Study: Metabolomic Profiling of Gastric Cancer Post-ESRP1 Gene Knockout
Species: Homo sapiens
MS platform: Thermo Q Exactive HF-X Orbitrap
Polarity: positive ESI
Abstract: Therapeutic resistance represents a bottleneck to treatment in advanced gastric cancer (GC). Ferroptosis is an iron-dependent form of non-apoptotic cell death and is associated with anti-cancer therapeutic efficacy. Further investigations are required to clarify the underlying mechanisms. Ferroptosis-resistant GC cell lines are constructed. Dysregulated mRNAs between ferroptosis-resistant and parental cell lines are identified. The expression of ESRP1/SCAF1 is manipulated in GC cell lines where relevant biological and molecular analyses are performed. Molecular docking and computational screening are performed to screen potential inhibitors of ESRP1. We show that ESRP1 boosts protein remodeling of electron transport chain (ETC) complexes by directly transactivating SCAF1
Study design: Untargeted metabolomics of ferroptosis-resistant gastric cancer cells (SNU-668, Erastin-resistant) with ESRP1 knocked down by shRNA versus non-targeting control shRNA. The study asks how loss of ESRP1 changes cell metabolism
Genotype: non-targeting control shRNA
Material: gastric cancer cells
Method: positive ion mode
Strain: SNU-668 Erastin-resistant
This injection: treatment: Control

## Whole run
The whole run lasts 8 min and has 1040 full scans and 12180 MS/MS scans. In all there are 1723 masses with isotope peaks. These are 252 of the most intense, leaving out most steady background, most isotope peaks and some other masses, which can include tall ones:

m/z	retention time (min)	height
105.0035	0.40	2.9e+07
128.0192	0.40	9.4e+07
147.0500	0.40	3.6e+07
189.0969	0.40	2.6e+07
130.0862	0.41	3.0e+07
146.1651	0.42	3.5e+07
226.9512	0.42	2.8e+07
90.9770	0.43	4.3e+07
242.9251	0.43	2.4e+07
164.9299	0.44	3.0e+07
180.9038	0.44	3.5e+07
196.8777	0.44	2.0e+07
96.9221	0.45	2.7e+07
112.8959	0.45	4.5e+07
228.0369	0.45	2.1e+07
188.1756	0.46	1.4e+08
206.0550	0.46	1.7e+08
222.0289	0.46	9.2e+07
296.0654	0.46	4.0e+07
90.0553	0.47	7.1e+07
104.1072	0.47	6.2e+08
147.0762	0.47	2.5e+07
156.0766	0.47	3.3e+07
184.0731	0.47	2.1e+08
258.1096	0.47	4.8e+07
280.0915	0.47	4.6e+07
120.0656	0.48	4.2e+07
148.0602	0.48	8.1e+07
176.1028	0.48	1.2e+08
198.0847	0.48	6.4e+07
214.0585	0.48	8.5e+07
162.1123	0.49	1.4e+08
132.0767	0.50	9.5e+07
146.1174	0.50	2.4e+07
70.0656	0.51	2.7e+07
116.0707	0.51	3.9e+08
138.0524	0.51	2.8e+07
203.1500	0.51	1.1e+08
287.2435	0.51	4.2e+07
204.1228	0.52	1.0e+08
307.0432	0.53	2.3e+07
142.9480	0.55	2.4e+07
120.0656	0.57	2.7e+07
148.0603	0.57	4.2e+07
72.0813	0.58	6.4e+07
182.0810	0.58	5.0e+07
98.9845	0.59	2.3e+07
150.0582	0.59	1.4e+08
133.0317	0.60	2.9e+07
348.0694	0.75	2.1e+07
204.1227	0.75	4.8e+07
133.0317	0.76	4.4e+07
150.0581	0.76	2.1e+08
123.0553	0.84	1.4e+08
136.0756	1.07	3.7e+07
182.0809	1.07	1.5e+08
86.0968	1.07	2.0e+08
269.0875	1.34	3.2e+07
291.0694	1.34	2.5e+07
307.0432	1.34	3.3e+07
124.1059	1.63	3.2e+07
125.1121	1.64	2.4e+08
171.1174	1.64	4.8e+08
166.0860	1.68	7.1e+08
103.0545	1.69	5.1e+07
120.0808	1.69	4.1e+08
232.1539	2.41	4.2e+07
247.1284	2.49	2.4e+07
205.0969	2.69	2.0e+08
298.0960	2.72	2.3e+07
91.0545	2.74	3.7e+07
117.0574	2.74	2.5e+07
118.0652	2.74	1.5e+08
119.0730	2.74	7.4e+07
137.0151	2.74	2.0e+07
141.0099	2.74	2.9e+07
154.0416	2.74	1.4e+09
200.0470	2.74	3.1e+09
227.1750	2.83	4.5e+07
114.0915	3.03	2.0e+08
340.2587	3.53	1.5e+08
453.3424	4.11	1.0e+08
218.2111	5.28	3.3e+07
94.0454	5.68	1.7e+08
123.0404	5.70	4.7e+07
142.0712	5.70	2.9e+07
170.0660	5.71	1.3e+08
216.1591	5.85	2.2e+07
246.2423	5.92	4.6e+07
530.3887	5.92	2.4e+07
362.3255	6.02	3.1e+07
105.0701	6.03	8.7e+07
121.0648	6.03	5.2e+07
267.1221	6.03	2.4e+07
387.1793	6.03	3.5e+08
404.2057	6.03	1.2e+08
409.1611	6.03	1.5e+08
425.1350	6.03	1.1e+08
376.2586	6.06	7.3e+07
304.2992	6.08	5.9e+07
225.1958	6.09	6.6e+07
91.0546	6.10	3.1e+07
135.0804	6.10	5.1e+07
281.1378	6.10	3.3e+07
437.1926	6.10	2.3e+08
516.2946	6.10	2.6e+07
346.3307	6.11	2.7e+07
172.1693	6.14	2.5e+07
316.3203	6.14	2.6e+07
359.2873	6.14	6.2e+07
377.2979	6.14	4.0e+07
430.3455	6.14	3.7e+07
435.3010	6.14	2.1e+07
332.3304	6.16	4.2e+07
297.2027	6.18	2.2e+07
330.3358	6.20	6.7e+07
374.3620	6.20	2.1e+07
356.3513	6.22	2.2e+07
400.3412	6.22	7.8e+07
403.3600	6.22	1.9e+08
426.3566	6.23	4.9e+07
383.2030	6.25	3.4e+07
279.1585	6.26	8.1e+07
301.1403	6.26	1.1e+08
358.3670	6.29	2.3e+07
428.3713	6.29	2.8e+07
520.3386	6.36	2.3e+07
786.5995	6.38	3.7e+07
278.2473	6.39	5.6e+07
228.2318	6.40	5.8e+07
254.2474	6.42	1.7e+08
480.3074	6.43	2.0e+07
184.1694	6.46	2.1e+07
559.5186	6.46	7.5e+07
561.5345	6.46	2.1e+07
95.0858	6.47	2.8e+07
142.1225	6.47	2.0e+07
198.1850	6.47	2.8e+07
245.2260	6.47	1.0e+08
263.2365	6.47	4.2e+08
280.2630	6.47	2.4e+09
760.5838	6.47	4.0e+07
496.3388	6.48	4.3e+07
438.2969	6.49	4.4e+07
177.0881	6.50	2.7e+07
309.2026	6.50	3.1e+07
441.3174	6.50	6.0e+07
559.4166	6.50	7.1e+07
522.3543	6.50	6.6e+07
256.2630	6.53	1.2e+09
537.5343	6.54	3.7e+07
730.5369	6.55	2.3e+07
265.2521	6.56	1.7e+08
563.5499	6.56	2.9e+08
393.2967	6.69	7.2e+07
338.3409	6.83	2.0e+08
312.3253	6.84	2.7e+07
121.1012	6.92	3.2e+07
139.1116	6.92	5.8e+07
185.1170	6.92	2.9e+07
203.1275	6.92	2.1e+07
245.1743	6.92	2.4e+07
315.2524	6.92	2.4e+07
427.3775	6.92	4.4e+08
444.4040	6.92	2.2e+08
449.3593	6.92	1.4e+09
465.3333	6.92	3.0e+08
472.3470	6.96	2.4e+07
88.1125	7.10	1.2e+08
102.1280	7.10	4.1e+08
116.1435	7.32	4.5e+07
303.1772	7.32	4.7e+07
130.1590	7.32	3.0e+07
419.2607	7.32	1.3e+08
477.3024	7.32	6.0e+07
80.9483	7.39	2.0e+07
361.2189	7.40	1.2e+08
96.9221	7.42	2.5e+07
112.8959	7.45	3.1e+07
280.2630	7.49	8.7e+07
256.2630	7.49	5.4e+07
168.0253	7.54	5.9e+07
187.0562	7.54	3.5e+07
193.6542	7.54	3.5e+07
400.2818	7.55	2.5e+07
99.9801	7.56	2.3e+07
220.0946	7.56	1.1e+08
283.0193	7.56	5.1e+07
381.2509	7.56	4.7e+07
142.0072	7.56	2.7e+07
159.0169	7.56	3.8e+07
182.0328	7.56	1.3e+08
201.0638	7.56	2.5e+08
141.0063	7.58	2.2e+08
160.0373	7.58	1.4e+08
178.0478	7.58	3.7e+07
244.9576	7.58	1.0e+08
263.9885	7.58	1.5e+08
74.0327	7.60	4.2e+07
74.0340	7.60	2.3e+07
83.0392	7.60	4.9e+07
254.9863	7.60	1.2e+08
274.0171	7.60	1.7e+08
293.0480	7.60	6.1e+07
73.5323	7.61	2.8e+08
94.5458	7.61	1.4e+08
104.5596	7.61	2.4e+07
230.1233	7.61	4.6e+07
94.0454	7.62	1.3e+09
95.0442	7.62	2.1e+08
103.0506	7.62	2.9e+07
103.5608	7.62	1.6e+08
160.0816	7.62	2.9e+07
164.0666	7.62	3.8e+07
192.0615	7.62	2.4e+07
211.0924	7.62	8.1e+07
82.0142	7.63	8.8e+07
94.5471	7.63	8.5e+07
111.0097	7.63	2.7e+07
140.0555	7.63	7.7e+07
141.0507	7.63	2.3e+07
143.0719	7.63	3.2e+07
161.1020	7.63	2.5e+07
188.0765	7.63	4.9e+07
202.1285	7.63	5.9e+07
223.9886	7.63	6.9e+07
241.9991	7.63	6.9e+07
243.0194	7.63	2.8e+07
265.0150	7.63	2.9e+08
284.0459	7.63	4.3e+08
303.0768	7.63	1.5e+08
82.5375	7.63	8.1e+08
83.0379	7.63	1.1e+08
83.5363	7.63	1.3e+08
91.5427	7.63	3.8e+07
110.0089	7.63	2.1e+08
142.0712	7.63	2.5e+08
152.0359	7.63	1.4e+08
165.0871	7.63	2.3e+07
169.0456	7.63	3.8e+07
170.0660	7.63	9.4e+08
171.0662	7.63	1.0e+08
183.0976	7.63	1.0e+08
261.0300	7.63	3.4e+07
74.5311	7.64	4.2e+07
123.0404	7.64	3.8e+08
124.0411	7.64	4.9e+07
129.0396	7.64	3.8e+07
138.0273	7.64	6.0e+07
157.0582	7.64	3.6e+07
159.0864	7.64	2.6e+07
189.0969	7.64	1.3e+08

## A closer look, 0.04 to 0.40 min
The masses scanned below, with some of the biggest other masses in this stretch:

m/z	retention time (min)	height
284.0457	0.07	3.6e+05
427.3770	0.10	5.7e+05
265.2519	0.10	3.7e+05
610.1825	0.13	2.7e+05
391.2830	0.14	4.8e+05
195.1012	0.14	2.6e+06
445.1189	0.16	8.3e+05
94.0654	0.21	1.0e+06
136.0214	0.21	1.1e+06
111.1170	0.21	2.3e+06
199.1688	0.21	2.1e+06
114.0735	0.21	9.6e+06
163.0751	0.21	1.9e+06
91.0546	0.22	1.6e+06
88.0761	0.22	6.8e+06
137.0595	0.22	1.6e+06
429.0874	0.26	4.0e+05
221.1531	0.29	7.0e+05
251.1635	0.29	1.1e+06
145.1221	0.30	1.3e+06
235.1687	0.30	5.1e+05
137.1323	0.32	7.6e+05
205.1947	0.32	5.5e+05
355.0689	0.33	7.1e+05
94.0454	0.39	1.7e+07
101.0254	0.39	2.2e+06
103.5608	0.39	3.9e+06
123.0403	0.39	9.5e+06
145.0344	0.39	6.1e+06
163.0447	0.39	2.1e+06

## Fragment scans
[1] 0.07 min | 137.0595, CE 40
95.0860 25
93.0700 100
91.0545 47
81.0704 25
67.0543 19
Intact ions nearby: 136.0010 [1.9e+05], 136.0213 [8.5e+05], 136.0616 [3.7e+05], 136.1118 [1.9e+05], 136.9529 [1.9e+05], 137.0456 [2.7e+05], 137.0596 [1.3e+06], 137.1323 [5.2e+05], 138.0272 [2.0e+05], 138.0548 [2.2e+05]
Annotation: The ion is C8H9O2+. Estimated probability 1.00.
Peak assignments:
93.0700: C7H9+ loss of CO2
91.0545: C7H7+ loss of CH2O2
81.0704: C6H9+ loss of C2O2
67.0543: C5H7+ loss of C3H2O2

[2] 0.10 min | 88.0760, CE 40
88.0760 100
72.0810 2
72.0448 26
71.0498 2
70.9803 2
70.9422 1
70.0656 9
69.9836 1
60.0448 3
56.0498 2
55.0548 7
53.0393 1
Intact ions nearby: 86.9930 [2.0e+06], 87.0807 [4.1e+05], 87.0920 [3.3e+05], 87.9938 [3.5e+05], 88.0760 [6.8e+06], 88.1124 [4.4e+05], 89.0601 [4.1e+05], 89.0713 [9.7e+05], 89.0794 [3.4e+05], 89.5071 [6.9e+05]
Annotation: The ion is C4H10NO+. Estimated probability 0.92.
Chance of each structure for C4H9NO [M+H]+:
Isobutyramide, CC(C)C(N)=O: 34%
Dimethylacetamide, CC(=O)N(C)C: 17%
Butyramide, CCCC(N)=O: 13%
2-amino-2-methylcyclopropan-1-ol, CC1(N)CC1O: 4%
butanal oxime, CCCC=NO: 4%
other: 28%
Peak assignments:
88.0760: precursor
72.0448: C3H6NO+ loss of CH4
71.0498: C4H7O+ loss of NH3
70.0656: C4H8N+ loss of H2O
60.0448: C2H6NO+ loss of C2H4
56.0498: C3H6N+ loss of CH4O
53.0393: C4H5+ loss of H2O + NH3

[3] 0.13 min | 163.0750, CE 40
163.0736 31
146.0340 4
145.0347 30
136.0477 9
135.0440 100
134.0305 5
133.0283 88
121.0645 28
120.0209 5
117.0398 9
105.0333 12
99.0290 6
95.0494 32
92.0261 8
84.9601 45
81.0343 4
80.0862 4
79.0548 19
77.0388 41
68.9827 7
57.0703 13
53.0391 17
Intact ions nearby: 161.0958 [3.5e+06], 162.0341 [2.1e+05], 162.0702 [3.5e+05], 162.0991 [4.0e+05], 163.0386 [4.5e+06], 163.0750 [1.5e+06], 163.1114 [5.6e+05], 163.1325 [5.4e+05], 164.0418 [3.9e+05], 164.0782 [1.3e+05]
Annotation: The ion is C10H11O2+. Estimated probability 0.99.
Chance of each structure for C10H12O3 [M+H-H2O]+:
Ethyl 4-methoxybenzoate, CCOC(=O)c1ccc(OC)cc1: 20%
other: 80%
Peak assignments:
163.0736: precursor
135.0440: C8H7O2+ loss of C2H4
133.0283: C8H5O2+ loss of C2H6
121.0645: C8H9O+ loss of C2H2O
105.0333: C7H5O+ loss of C3H6O
95.0494: C6H7O+ loss of C4H4O
81.0343: C5H5O+ loss of C5H6O
79.0548: C6H7+ loss of C4H4O2
77.0388: C6H5+ loss of C4H6O2
53.0391: C4H5+ loss of C6H6O2

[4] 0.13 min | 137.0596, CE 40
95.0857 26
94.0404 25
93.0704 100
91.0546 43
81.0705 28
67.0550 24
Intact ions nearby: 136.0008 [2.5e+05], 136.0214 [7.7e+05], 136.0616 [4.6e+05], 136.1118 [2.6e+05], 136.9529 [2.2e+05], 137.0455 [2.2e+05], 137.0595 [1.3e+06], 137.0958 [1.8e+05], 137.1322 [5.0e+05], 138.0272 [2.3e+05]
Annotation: C8H9O2+; most likely C8H8O2 as [M+H]+. No structure assigned. Estimated probability 0.77. The spectrum may be mixed.
Chance of each structure for C8H8O2 [M+H]+:
4-Methylbenzoic acid, Cc1ccc(C(=O)O)cc1: 9%
Phenylacetic acid, O=C(O)Cc1ccccc1: 7%
4,5-dihydro-3H-2-benzofuran-1-one, O=C1OCC2=C1C=CCC2: 6%
o-Toluic acid, Cc1ccccc1C(=O)O: 6%
other: 72%
Peak assignments:
93.0704: C7H9+ loss of CO2
91.0546: C7H7+ loss of CH2O2
81.0705: C6H9+ loss of C2O2
67.0550: C5H7+ loss of C3H2O2

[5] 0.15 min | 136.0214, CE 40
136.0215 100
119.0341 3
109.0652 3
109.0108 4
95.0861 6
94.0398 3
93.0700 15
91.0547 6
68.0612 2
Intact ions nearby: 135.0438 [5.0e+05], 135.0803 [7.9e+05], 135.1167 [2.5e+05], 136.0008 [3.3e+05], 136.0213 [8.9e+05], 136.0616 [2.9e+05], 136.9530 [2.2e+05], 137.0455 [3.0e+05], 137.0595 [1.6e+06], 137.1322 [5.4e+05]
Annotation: Best ion formula, uncertain: C7H6NS+. The call may need more than this one scan. The spectrum may be mixed.

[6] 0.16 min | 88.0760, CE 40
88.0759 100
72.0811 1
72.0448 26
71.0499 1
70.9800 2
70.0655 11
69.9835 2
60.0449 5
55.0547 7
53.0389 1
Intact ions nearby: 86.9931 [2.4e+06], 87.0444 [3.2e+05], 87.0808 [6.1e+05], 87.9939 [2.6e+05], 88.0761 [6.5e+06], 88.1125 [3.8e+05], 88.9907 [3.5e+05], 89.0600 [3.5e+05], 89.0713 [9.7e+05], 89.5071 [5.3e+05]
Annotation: The ion is C4H10NO+. Estimated probability 0.92.
Chance of each structure for C4H9NO [M+H]+:
Isobutyramide, CC(C)C(N)=O: 34%
Dimethylacetamide, CC(=O)N(C)C: 17%
Butyramide, CCCC(N)=O: 13%
2-amino-2-methylcyclopropan-1-ol, CC1(N)CC1O: 4%
butanal oxime, CCCC=NO: 4%
other: 28%
Peak assignments:
88.0759: precursor
72.0448: C3H6NO+ loss of CH4
71.0499: C4H7O+ loss of NH3
70.0655: C4H8N+ loss of H2O
60.0449: C2H6NO+ loss of C2H4
53.0389: C4H5+ loss of H2O + NH3

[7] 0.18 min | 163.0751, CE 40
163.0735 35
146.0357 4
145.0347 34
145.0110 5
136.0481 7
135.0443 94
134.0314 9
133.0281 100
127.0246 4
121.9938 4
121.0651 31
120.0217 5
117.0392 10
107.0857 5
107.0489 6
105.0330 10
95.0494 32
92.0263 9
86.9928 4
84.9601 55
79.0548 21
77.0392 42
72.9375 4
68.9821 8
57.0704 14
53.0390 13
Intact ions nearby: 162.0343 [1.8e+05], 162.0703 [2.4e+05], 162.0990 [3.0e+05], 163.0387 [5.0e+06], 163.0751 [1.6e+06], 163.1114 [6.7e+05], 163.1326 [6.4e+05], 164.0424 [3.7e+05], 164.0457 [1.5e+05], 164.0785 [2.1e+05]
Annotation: The ion is C10H11O2+. Estimated probability 0.99.
Chance of each structure for C10H12O3 [M+H-H2O]+:
Ethyl 4-methoxybenzoate, CCOC(=O)c1ccc(OC)cc1: 20%
other: 80%
Peak assignments:
135.0443: C8H7O2+ loss of C2H4
133.0281: C8H5O2+ loss of C2H6
121.0651: C8H9O+ loss of C2H2O
107.0857: C8H11+ loss of C2O2
107.0489: C7H7O+ loss of C3H4O
105.0330: C7H5O+ loss of C3H6O
95.0494: C6H7O+ loss of C4H4O
79.0548: C6H7+ loss of C4H4O2
77.0392: C6H5+ loss of C4H6O2
53.0390: C4H5+ loss of C6H6O2

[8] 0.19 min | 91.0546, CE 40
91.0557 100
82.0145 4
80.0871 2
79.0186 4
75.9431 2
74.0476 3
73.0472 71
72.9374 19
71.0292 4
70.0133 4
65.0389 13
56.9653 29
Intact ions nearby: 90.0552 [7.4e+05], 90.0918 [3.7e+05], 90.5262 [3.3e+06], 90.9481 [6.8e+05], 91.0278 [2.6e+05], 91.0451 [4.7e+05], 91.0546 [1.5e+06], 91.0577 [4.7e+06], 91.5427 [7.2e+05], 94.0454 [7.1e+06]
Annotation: Likely siloxane background ion. Estimated probability 0.95. The spectrum may be mixed.

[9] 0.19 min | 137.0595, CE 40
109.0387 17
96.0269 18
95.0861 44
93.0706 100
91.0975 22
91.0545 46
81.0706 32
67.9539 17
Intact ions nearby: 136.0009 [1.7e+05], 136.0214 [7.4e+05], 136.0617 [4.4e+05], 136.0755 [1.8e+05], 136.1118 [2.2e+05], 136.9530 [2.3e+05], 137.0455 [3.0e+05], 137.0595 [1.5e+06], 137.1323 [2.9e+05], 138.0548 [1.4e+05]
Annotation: C8H9O2+; most likely C8H8O2 as [M+H]+. No structure assigned. This scan alone may not settle the call. Estimated probability 0.80.
Chance of each structure for C8H8O2 [M+H]+:
Phenylacetic acid, O=C(O)Cc1ccccc1: 9%
4-Methylbenzoic acid, Cc1ccc(C(=O)O)cc1: 7%
o-Toluic acid, Cc1ccccc1C(=O)O: 6%
4,7-dihydro-3H-2-benzofuran-1-one, O=C1OCC2=C1CC=CC2: 6%
other: 72%
Peak assignments:
93.0706: C7H9+ loss of CO2
91.0545: C7H7+ loss of CH2O2
81.0706: C6H9+ loss of C2O2

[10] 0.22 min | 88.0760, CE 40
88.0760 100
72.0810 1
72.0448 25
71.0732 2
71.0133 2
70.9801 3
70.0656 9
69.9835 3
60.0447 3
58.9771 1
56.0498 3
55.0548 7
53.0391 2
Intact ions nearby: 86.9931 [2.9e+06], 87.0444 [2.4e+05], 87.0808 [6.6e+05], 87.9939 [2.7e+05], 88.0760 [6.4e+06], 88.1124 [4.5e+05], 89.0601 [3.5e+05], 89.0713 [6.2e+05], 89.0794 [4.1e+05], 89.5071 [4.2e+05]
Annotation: The ion is C4H10NO+. Estimated probability 0.92.
Chance of each structure for C4H9NO [M+H]+:
Isobutyramide, CC(C)C(N)=O: 34%
Dimethylacetamide, CC(=O)N(C)C: 17%
Butyramide, CCCC(N)=O: 13%
2-amino-2-methylcyclopropan-1-ol, CC1(N)CC1O: 4%
butanal oxime, CCCC=NO: 4%
other: 28%
Peak assignments:
88.0760: precursor
72.0448: C3H6NO+ loss of CH4
70.0656: C4H8N+ loss of H2O
60.0447: C2H6NO+ loss of C2H4
56.0498: C3H6N+ loss of CH4O
53.0391: C4H5+ loss of H2O + NH3

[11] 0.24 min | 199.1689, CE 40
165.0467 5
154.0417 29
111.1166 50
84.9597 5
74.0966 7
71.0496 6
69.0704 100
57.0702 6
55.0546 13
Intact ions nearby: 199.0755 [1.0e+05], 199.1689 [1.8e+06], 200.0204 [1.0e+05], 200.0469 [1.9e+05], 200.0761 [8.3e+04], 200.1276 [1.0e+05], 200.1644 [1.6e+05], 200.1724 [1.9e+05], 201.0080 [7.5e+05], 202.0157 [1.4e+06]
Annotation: The ion is C12H23O2+. Estimated probability 1.00.
Chance of each structure for C12H24O3 [M+H-H2O]+:
CC(C)C(=O)OCC(C)(C)C(O)C(C)C: 16%
other: 84%
Peak assignments:
111.1166: C8H15+ loss of C4H8O2
71.0496: C4H7O+ loss of C8H16O
69.0704: C5H9+ loss of C7H14O2
57.0702: C4H9+ loss of C8H14O2
55.0546: C4H7+ loss of C8H16O2

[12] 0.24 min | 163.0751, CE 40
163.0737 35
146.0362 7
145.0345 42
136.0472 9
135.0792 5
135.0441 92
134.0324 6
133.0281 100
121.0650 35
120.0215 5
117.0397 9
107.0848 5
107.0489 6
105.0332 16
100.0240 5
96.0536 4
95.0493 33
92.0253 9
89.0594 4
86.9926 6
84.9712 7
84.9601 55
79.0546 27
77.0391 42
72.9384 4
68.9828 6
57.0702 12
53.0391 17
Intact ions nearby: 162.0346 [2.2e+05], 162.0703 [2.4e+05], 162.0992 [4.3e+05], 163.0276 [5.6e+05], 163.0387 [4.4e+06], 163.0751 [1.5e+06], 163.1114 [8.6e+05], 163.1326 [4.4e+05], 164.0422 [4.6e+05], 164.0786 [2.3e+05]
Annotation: The ion is C10H11O2+. Estimated probability 0.99.
Chance of each structure for C10H12O3 [M+H-H2O]+:
Ethyl 4-methoxybenzoate, CCOC(=O)c1ccc(OC)cc1: 20%
other: 80%
Peak assignments:
163.0737: precursor
135.0441: C8H7O2+ loss of C2H4
133.0281: C8H5O2+ loss of C2H6
121.0650: C8H9O+ loss of C2H2O
107.0848: C8H11+ loss of C2O2
107.0489: C7H7O+ loss of C3H4O
105.0332: C7H5O+ loss of C3H6O
95.0493: C6H7O+ loss of C4H4O
79.0546: C6H7+ loss of C4H4O2
77.0391: C6H5+ loss of C4H6O2
53.0391: C4H5+ loss of C6H6O2

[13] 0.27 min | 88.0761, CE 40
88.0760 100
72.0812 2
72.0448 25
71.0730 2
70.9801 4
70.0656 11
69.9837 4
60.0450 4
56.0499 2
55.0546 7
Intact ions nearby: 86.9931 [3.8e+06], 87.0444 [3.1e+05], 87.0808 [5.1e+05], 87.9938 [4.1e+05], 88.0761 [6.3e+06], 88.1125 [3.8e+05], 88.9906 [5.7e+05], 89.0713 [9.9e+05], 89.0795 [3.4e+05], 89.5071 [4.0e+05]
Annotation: The ion is C4H10NO+. Estimated probability 0.92.
Chance of each structure for C4H9NO [M+H]+:
Isobutyramide, CC(C)C(N)=O: 34%
Dimethylacetamide, CC(=O)N(C)C: 17%
Butyramide, CCCC(N)=O: 13%
2-amino-2-methylcyclopropan-1-ol, CC1(N)CC1O: 4%
butanal oxime, CCCC=NO: 4%
other: 28%
Peak assignments:
88.0760: precursor
72.0448: C3H6NO+ loss of CH4
70.0656: C4H8N+ loss of H2O
60.0450: C2H6NO+ loss of C2H4
56.0499: C3H6N+ loss of CH4O

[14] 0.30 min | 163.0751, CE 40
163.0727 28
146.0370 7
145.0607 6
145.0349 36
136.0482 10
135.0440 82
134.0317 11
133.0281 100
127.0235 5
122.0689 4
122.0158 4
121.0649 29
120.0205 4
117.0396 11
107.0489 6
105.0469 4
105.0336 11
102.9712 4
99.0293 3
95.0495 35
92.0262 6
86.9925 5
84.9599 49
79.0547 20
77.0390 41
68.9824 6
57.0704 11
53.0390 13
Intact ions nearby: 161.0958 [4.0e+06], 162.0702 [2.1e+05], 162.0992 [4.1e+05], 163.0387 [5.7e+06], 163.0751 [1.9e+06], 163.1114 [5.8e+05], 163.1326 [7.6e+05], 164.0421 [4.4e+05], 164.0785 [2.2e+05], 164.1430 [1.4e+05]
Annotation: The ion is C10H11O2+. Estimated probability 0.99.
Chance of each structure for C10H12O3 [M+H-H2O]+:
Ethyl 4-methoxybenzoate, CCOC(=O)c1ccc(OC)cc1: 20%
other: 80%
Peak assignments:
135.0440: C8H7O2+ loss of C2H4
133.0281: C8H5O2+ loss of C2H6
121.0649: C8H9O+ loss of C2H2O
107.0489: C7H7O+ loss of C3H4O
105.0336: C7H5O+ loss of C3H6O
95.0495: C6H7O+ loss of C4H4O
79.0547: C6H7+ loss of C4H4O2
77.0390: C6H5+ loss of C4H6O2
53.0390: C4H5+ loss of C6H6O2

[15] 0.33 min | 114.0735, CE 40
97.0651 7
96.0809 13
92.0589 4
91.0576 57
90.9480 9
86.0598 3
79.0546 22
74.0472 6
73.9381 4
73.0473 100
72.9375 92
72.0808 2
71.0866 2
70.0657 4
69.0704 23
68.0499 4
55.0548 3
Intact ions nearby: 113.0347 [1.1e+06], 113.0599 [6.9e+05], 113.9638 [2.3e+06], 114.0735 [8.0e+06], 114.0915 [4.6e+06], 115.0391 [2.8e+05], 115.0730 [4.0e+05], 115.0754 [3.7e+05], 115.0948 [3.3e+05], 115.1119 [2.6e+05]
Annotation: Unassigned.

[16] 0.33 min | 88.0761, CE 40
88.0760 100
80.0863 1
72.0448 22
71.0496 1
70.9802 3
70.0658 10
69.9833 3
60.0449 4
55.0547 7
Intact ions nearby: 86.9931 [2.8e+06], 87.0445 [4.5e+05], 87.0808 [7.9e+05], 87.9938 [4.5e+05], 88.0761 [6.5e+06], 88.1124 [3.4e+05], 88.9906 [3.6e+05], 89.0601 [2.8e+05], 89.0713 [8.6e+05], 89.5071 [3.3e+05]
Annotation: The ion is C4H10NO+. Estimated probability 0.92.
Chance of each structure for C4H9NO [M+H]+:
Isobutyramide, CC(C)C(N)=O: 34%
Dimethylacetamide, CC(=O)N(C)C: 17%
Butyramide, CCCC(N)=O: 13%
2-amino-2-methylcyclopropan-1-ol, CC1(N)CC1O: 4%
butanal oxime, CCCC=NO: 4%
other: 28%
Peak assignments:
88.0760: precursor
72.0448: C3H6NO+ loss of CH4
71.0496: C4H7O+ loss of NH3
70.0658: C4H8N+ loss of H2O
60.0449: C2H6NO+ loss of C2H4

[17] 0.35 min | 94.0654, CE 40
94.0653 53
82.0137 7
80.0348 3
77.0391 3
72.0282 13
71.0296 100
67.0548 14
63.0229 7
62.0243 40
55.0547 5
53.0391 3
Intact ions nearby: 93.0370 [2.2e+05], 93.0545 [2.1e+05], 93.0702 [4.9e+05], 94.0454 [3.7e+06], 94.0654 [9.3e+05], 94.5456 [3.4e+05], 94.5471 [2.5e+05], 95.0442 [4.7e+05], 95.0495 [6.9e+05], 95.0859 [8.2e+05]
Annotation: Low-mass fragments fit 67.0548 C5H7+, 63.0229 C5H3+. The spectrum may be mixed.

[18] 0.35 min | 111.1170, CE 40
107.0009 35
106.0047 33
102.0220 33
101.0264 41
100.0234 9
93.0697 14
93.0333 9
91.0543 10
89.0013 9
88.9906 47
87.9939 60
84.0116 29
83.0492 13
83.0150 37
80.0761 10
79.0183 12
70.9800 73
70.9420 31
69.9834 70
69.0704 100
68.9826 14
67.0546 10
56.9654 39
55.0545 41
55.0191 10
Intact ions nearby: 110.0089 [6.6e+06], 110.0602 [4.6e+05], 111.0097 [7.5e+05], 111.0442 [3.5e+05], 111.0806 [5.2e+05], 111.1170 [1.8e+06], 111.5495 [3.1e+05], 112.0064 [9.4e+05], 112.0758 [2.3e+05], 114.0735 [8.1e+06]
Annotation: The ion is C8H15+. Possibly formed in the source. Some main peaks are unassigned, so the spectrum may be mixed. The spectrum may be mixed.

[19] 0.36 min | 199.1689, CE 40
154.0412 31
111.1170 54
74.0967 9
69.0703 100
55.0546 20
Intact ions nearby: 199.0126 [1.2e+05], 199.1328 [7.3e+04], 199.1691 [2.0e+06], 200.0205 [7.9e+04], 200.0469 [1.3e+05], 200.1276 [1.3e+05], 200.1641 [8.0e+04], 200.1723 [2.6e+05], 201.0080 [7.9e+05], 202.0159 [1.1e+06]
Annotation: The ion is C12H23O2+. Estimated probability 1.00.
Chance of each structure for C12H22O2 [M+H]+:
2-Octenyl butyrate, CCCCCC=CCOC(=O)CCC: 26%
other: 74%
Peak assignments:
111.1170: C8H15+ loss of C4H8O2
69.0703: C5H9+ loss of C7H14O2
55.0546: C4H7+ loss of C8H16O2

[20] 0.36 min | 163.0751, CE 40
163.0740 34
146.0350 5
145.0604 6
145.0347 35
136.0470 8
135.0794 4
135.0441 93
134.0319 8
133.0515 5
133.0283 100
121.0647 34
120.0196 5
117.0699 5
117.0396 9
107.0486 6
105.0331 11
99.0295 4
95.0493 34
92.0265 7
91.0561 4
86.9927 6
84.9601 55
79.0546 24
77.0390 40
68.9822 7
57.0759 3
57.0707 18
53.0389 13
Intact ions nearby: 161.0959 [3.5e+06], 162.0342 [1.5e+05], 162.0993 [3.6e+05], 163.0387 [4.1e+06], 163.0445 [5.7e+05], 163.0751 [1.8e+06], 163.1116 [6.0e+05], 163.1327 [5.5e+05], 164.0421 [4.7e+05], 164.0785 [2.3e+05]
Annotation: The ion is C10H11O2+. Estimated probability 0.99.
Chance of each structure for C10H12O3 [M+H-H2O]+:
Ethyl 4-methoxybenzoate, CCOC(=O)c1ccc(OC)cc1: 20%
other: 80%
Peak assignments:
163.0740: precursor
135.0441: C8H7O2+ loss of C2H4
133.0283: C8H5O2+ loss of C2H6
121.0647: C8H9O+ loss of C2H2O
117.0699: C9H9+ loss of CH2O2
107.0486: C7H7O+ loss of C3H4O
105.0331: C7H5O+ loss of C3H6O
95.0493: C6H7O+ loss of C4H4O
79.0546: C6H7+ loss of C4H4O2
77.0390: C6H5+ loss of C4H6O2
53.0389: C4H5+ loss of C6H6O2

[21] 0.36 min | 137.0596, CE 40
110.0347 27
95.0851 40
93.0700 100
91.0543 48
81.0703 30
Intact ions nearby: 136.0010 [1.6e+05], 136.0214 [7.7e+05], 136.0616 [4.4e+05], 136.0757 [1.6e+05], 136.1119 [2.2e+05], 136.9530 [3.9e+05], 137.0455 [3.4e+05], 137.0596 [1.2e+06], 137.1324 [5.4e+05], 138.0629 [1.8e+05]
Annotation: C8H9O2+; most likely C8H8O2 as [M+H]+. No structure assigned. Estimated probability 0.76. The spectrum may be mixed.
Chance of each structure for C8H8O2 [M+H]+:
4,7-dihydro-3H-2-benzofuran-1-one, O=C1OCC2=C1CC=CC2: 23%
5-methylidene-4,6-dihydro-1H-cyclopenta[c]furan-3-one, C=C1CC2=C(C1)C(=O)OC2: 11%
Benzyl formate, O=COCc1ccccc1: 11%
other: 55%
Peak assignments:
93.0700: C7H9+ loss of CO2
91.0543: C7H7+ loss of CH2O2
81.0703: C6H9+ loss of C2O2

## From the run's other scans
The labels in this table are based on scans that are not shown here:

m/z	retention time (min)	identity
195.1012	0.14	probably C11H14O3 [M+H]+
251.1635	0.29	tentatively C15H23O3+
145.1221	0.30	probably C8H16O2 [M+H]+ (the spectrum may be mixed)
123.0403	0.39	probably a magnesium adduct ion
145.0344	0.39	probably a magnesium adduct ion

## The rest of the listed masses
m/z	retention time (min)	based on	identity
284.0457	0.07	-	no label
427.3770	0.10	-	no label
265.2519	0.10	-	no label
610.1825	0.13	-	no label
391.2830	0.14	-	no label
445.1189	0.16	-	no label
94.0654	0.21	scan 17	no label
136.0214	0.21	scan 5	tentatively C7H6NS+ (the spectrum may be mixed)
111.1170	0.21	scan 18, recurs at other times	probably C8H15+ (the spectrum may be mixed) (perhaps background, or a peak's tail)
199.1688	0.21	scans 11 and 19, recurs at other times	C12H23O2+ (perhaps background, or a peak's tail)
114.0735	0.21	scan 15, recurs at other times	no label (perhaps background, or a peak's tail)
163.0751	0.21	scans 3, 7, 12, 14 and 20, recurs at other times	C10H11O2+ (perhaps background, or a peak's tail)
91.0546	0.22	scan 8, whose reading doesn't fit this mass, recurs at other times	no label (perhaps background, or a peak's tail)
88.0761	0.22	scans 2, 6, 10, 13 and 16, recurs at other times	C4H10NO+ (perhaps background, or a peak's tail)
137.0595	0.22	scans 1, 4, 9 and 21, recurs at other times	probably C8H8O2 [M+H]+ (the spectrum may be mixed) (perhaps background, or a peak's tail)
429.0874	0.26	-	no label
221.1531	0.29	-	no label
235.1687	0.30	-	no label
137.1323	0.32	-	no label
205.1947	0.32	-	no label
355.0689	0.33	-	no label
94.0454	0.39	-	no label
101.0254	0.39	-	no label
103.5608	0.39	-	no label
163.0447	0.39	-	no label